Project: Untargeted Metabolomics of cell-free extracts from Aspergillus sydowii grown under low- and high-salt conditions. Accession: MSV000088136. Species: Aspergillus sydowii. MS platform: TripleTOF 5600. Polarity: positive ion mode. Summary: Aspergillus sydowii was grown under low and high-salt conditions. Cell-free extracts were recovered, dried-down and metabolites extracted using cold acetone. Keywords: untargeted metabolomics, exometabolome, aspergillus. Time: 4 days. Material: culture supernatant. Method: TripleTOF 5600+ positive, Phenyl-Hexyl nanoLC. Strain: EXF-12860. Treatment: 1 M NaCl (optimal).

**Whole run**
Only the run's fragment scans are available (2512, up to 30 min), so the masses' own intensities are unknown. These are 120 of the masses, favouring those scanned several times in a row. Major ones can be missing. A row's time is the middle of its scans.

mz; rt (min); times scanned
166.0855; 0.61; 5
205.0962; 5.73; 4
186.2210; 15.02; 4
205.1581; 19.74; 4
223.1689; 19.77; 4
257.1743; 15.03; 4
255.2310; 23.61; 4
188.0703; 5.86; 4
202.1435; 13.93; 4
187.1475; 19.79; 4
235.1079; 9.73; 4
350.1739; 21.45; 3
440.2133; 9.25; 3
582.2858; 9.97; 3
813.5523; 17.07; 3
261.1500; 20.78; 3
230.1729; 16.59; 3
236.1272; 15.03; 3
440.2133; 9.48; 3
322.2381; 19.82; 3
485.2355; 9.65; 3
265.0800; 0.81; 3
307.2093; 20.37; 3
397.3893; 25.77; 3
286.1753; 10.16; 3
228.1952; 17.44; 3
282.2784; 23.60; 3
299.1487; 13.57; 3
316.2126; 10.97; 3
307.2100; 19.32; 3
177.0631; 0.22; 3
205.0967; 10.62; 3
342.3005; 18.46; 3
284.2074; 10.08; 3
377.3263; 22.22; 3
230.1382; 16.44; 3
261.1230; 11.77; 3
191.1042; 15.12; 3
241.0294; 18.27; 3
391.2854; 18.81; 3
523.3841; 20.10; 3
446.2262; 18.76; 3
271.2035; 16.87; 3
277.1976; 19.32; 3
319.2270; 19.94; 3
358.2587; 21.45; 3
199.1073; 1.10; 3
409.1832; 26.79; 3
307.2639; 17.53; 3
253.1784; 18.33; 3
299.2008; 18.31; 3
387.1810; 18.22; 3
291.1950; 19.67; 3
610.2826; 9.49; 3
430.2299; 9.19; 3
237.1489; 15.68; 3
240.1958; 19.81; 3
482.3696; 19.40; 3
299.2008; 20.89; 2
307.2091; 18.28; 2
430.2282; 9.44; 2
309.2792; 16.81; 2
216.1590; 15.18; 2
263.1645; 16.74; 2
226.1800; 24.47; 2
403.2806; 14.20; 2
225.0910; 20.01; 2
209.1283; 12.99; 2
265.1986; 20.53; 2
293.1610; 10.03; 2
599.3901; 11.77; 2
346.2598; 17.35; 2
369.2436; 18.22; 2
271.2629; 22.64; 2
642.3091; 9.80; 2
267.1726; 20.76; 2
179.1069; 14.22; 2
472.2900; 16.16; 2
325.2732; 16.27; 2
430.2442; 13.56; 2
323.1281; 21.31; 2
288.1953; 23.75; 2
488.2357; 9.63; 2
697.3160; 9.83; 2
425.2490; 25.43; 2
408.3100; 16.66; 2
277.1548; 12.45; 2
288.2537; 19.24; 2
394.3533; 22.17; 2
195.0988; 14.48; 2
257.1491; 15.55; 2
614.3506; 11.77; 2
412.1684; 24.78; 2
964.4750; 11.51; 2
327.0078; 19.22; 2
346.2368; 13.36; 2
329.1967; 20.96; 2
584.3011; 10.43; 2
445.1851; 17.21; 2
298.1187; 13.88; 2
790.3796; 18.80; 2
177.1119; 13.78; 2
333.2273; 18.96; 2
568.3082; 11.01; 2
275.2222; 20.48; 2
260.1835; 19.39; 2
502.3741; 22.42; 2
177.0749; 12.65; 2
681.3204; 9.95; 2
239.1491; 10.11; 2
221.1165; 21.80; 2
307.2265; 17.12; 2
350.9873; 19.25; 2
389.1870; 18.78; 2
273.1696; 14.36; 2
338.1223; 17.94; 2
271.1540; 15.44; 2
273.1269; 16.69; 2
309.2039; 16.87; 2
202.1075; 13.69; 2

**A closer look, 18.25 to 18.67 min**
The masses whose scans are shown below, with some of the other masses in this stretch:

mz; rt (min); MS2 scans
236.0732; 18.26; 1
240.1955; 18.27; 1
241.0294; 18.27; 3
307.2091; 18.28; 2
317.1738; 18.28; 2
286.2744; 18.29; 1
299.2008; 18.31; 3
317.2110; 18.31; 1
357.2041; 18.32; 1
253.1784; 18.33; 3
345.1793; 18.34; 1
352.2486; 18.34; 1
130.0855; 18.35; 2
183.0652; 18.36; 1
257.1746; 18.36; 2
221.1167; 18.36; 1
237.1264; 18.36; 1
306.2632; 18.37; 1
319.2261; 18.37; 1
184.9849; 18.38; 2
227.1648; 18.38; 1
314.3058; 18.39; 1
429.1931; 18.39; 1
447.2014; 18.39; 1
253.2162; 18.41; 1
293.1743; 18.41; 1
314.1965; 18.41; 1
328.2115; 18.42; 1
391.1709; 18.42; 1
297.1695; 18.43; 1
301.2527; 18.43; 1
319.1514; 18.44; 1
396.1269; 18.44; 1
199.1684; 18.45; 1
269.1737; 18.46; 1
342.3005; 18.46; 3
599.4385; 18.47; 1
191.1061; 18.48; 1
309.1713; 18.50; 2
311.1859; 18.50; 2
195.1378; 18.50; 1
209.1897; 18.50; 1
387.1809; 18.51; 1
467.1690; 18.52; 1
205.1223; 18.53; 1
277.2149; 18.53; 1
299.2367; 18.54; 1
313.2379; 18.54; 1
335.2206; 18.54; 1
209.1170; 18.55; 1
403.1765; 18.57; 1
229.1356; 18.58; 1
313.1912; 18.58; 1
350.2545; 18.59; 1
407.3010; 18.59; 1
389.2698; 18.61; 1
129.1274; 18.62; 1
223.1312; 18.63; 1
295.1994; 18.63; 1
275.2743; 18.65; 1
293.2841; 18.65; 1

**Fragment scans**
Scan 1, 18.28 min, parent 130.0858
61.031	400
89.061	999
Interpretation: The ion is C6H12NO2+.
Annotated peaks:
- 89.061 = C4H9O2+ (C2H3N lost)

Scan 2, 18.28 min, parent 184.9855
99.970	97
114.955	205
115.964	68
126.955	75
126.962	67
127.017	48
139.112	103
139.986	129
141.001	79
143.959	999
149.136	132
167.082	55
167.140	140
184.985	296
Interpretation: Reads as inorganic or metal-containing ion.

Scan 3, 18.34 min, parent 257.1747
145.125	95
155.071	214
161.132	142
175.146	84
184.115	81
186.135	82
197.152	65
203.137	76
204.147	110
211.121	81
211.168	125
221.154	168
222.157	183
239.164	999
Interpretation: Ranked ion formulas (unconfirmed): C14H25O4+ 0.94. If right, neutral C14H24O4, [M+H]+. If C14H25O4+: fragment formulas: 239.164 C14H23O3+, 221.154 C14H21O2+, 211.168 C13H23O2+, 197.152 C12H21O2+, 161.132 C12H17+, 155.071 C8H11O3+. Losses from the precursor: H2O to 239.164, 2 H2O to 221.154.

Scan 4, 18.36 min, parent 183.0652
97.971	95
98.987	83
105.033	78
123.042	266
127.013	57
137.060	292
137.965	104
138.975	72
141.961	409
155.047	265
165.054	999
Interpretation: C9H11O4+; most likely C9H10O4 as [M+H]+. No structure assigned.
Candidates for C9H10O4 [M+H]+, with the chance of each:
- Dihydrocaffeic acid, O=C(O)CCc1ccc(O)c(O)c1 0.15
- COc1ccc(CC(=O)O)cc1O 0.05
- 4-Hydroxyphenyllactic acid, CC(O)(C(=O)O)c1ccc(O)cc1 0.04
- other 0.76
Annotated peaks:
- 105.033 = C7H5O+ (C2H6O3 lost)
- 137.060 = C8H9O2+ (CH2O2 lost)
- 165.054 = C9H9O3+ (H2O lost)

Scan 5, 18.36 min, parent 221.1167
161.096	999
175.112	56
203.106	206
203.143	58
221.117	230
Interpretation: The ion is C13H17O3+.
Annotated peaks:
- 161.096 = C11H13O+ (C2H4O2 lost)
- 175.112 = C12H15O+ (CH2O2 lost)
- 203.106 = C13H15O2+ (H2O lost)
- 221.117 = C13H17O3+ precursor

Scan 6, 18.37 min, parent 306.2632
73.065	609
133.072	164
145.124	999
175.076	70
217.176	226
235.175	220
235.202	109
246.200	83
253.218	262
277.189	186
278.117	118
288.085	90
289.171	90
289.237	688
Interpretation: The ion is C16H36NO4+. This scan alone may not settle the call.

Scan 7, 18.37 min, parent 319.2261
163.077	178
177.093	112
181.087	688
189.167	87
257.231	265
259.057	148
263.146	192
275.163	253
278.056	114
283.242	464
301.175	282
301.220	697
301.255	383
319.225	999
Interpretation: Tentative composition C20H31O3+.

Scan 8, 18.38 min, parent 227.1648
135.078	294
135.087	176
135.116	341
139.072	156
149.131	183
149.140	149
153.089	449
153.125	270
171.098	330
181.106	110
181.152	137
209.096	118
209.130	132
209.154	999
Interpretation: C13H23O3+; most likely C13H22O3 as [M+H]+. No structure assigned.

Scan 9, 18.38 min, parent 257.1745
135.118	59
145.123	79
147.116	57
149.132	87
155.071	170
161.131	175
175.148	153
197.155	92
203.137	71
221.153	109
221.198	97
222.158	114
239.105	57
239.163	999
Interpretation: C14H25O4+; most likely C14H24O4 as [M+H]+. No structure assigned.
Annotated peaks:
- 135.118 = C10H15+
- 145.123 = C8H17O2+
- 147.116 = C11H15+
- 149.132 = C11H17+
- 155.071 = C8H11O3+
- 161.131 = C12H17+
- 175.148 = C13H19+
- 197.155 = C12H21O2+ (C2H4O2 lost)
- 221.153 = C14H21O2+ (2 H2O lost)
- 239.163 = C14H23O3+ (H2O lost)

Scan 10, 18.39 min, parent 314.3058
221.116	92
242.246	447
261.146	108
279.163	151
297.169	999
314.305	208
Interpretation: Tentative composition C19H40NO2+. Much of the strong signal is not assigned to this ion.

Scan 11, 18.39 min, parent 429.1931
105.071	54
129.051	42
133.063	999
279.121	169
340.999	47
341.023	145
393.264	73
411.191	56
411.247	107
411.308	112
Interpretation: Tentative composition C24H29O7+. Another ion of the same compound would help confirm this.
Annotated peaks:
- 105.071 = C8H9+
- 133.063 = C9H9O+
- 279.121 = C15H19O5+

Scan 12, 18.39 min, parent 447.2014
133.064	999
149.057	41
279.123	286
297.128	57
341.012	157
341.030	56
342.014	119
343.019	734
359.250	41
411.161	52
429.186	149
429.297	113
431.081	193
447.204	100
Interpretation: Tentative composition C24H31O8+. This scan alone may not settle the call.

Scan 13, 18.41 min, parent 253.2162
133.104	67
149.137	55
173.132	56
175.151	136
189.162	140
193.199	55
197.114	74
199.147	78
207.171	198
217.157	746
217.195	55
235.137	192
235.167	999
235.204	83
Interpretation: Tentative composition C16H29O2+. Much of the strong signal is not assigned to this ion.

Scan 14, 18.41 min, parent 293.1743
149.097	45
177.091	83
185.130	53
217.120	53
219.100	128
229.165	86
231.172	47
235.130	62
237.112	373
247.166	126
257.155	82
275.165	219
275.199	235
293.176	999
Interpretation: C17H25O4+; most likely C17H24O4 as [M+H]+. No structure assigned.
Annotated peaks:
- 149.097 = C10H13O+
- 177.091 = C11H13O2+
- 217.120 = C14H17O2+ (C3H8O2 lost)
- 219.100 = C13H15O3+ (C4H10O lost)
- 237.112 = C13H17O4+ (C4H8 lost)
- 257.155 = C17H21O2+ (2 H2O lost)
- 275.165 = C17H23O3+ (H2O lost)
- 293.176 = C17H25O4+ precursor

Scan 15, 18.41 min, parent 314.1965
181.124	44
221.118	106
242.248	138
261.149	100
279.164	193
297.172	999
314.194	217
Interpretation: C16H28NO5+; most likely C16H24O5 as [M+NH4]+. No structure assigned.
Annotated peaks:
- 181.124 = C11H17O2+
- 221.118 = C13H17O3+
- 261.149 = C16H21O3+ (2 H2O + NH3 lost)
- 297.172 = C16H25O5+ (NH3 lost)
- 314.194 = C16H28NO5+ precursor

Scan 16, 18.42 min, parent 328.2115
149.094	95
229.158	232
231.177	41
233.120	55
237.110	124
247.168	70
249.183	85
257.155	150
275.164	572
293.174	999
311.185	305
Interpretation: C17H30NO5+; most likely C17H26O5 as [M+NH4]+. No structure assigned.
Annotated peaks:
- 229.158 = C16H21O+
- 231.177 = C16H23O+
- 247.168 = C16H23O2+
- 249.183 = C16H25O2+ (CH5NO3 lost)
- 257.155 = C17H21O2+
- 275.164 = C17H23O3+ (2 H2O + NH3 lost)
- 293.174 = C17H25O4+ (H2O + NH3 lost)
- 311.185 = C17H27O5+ (NH3 lost)

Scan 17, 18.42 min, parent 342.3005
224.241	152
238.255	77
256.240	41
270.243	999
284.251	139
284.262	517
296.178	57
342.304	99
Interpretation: Ranked ion formulas (unconfirmed): C20H40NO3+ 0.80. If right, neutral C20H39NO3, [M+H]+. If C20H40NO3+: fragments: 284.262 C17H34NO2+, 270.243 C16H32NO2+, 238.255 C16H32N+.

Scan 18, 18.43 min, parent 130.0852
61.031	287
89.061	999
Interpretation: The ion is C6H12NO2+.
Annotated peaks:
- 89.061 = C4H9O2+ (C2H3N lost)

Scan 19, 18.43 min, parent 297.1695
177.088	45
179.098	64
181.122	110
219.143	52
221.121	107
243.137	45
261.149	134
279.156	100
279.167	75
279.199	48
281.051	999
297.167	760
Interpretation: Elutes with scan 15, and the two masses fit one molecule, C16H24O5, as [M+NH4]+ there and [M+H]+ here. Going by this scan only: Reads as siloxane background ion.

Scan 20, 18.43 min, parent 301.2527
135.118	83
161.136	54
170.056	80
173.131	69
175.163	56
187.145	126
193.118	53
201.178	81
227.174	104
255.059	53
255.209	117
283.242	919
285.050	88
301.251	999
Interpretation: C21H33O+; most likely C21H32O as [M+H]+. No structure assigned.
Candidates, with the chance of each:
- 5alpha-Pregn-2-en-20-one, CC(=O)C1CCC2C3CCC4CC=CCC4(C)C3CCC12C as [M+H]+ 0.14
- CC1(C)CCCC2(C)C1=CCC1C3CCC(=O)C3(C)CCC12 as [M+H]+ 0.10
- 3alpha-hydroxy-5alpha-pregnan-20-one, CC(=O)C1CCC2C3CCC4CC(O)CCC4(C)C3CCC12C as [M+H-H2O]+ 0.06
- C=CC1CCC2(C)C(CCC3C4CCC(=O)C4(C)CCC32)C1 as [M+H]+ (in silico) 0.03
- other 0.67
Annotated peaks:
- 135.118 = C10H15+
- 255.209 = C19H27+ (C2H6O lost)
- 283.242 = C21H31+ (H2O lost)
- 301.251 = C21H33O+ precursor

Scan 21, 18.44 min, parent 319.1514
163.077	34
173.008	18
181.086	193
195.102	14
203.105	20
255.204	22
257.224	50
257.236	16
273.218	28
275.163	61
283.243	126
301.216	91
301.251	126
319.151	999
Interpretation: Appears at about the same time as scan 15, and the two masses fit one molecule, C16H24O5, as [M+NH4]+ there and [M+Na]+ here. So this ion is probably C16H24NaO5+.

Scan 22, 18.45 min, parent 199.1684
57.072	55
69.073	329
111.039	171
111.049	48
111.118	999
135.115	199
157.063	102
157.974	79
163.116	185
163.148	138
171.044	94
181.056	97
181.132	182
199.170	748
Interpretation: Tentative composition C12H23O2+. This scan alone may not settle the call.

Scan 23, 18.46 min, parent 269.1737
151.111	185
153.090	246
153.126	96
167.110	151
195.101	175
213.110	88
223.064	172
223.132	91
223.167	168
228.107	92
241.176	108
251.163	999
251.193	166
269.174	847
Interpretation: C15H25O4+; most likely C15H24O4 as [M+H]+. No structure assigned.
Annotated peaks:
- 151.111 = C10H15O+
- 153.090 = C9H13O2+
- 153.126 = C10H17O+
- 195.101 = C11H15O3+ (C4H10O lost)
- 213.110 = C11H17O4+ (C4H8 lost)
- 223.132 = C13H19O3+ (C2H6O lost)
- 251.163 = C15H23O3+ (H2O lost)
- 269.174 = C15H25O4+ precursor

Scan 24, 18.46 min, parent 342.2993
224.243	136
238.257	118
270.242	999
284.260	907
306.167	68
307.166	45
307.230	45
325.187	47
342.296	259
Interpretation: Ranked ion formulas (unconfirmed): C20H40NO3+ 0.68. If right, neutral C20H39NO3, [M+H]+. If C20H40NO3+: fragment formulas: 284.260 C17H34NO2+, 270.242 C16H32NO2+.

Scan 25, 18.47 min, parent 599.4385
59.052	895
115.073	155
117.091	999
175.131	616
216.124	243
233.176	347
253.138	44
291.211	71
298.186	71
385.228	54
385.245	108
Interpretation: The ion is C30H63O11+. This scan alone may not settle the call.

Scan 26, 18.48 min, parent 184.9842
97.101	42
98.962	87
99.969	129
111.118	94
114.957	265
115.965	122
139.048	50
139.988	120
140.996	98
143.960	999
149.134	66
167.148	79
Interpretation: Reads as inorganic or metal-containing ion.

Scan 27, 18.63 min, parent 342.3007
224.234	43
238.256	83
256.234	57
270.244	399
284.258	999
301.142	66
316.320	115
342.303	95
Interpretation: C20H40NO3+; most likely C20H39NO3 as [M+H]+. No structure assigned.
Annotated peaks:
- 238.256 = C16H32N+
- 270.244 = C16H32NO2+ (C4H8O lost)
- 284.258 = C17H34NO2+ (C3H6O lost)
- 342.303 = C20H40NO3+ precursor

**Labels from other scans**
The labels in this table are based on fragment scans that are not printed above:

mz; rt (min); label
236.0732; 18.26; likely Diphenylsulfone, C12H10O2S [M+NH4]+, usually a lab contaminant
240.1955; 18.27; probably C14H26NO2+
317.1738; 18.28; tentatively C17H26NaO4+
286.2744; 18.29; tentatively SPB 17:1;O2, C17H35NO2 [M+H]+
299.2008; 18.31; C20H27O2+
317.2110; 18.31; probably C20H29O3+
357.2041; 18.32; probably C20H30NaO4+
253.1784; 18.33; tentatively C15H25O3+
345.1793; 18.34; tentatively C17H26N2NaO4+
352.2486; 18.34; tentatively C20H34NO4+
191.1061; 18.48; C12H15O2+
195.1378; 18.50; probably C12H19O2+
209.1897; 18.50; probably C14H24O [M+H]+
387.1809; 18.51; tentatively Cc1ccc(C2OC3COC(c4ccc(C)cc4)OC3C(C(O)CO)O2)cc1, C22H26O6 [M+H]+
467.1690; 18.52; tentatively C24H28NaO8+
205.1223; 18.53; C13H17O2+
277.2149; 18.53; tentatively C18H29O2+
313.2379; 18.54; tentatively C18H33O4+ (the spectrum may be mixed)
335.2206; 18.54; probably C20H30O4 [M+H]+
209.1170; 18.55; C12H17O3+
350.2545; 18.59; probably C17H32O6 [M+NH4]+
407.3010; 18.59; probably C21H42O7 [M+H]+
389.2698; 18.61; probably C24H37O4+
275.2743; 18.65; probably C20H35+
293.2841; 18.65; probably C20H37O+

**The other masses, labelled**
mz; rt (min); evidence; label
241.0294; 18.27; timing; probably [M+Na]+ of the molecule that gives 236.0732 (likely Diphenylsulfone), usually a lab contaminant
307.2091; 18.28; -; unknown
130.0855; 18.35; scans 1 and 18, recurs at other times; C6H12NO2+ (perhaps background, or a peak's tail)
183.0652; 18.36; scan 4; probably C9H10O4 [M+H]+
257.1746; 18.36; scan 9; probably C14H24O4 [M+H]+
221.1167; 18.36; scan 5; C13H17O3+
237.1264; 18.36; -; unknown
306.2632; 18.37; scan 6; probably C16H36NO4+
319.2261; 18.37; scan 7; tentatively C20H31O3+
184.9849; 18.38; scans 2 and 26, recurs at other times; probably an inorganic or metal-containing ion (perhaps background, or a peak's tail)
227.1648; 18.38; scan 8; probably C13H22O3 [M+H]+
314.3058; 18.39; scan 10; tentatively C19H40NO2+ (the spectrum may be mixed)
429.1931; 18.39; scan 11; tentatively C24H29O7+
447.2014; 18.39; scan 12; tentatively C24H31O8+
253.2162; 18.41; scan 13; tentatively C16H29O2+ (the spectrum may be mixed)
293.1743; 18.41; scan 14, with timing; probably [M+H-H2O]+ of the molecule that gives 328.2115 (C17H26O5)
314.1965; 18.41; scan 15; probably C16H24O5 [M+NH4]+
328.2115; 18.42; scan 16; probably C17H26O5 [M+NH4]+
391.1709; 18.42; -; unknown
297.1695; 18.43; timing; probably [M+H]+ of the molecule that gives 314.1965 (C16H24O5)
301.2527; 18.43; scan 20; probably C21H32O [M+H]+
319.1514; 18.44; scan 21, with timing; probably [M+Na]+ of the molecule that gives 314.1965 (C16H24O5)
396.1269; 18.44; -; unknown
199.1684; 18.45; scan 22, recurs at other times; tentatively C12H23O2+ (perhaps background, or a peak's tail)
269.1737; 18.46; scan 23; probably C15H24O4 [M+H]+
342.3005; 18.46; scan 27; probably C20H39NO3 [M+H]+
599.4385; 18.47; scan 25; probably C30H63O11+
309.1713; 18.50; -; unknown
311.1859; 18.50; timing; probably [M+H]+ of the molecule that gives 328.2115 (C17H26O5)
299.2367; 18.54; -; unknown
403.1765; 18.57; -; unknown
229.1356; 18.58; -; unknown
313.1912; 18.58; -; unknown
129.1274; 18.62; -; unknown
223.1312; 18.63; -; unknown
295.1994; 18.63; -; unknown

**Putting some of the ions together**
- At 18.26 min, 2 masses probably come from one molecule, likely Diphenylsulfone (C12H10O2S), usually a lab contaminant: 236.0732 [M+NH4]+ and 241.0294 [M+Na]+.
- At 18.41 min, 3 masses probably come from one molecule, C16H24O5: 314.1965 [M+NH4]+, 297.1695 [M+H]+ and 319.1514 [M+Na]+.
- At 18.42 min, 3 masses probably come from one molecule, C17H26O5: 328.2115 [M+NH4]+, 311.1859 [M+H]+ and 293.1743 [M+H-H2O]+.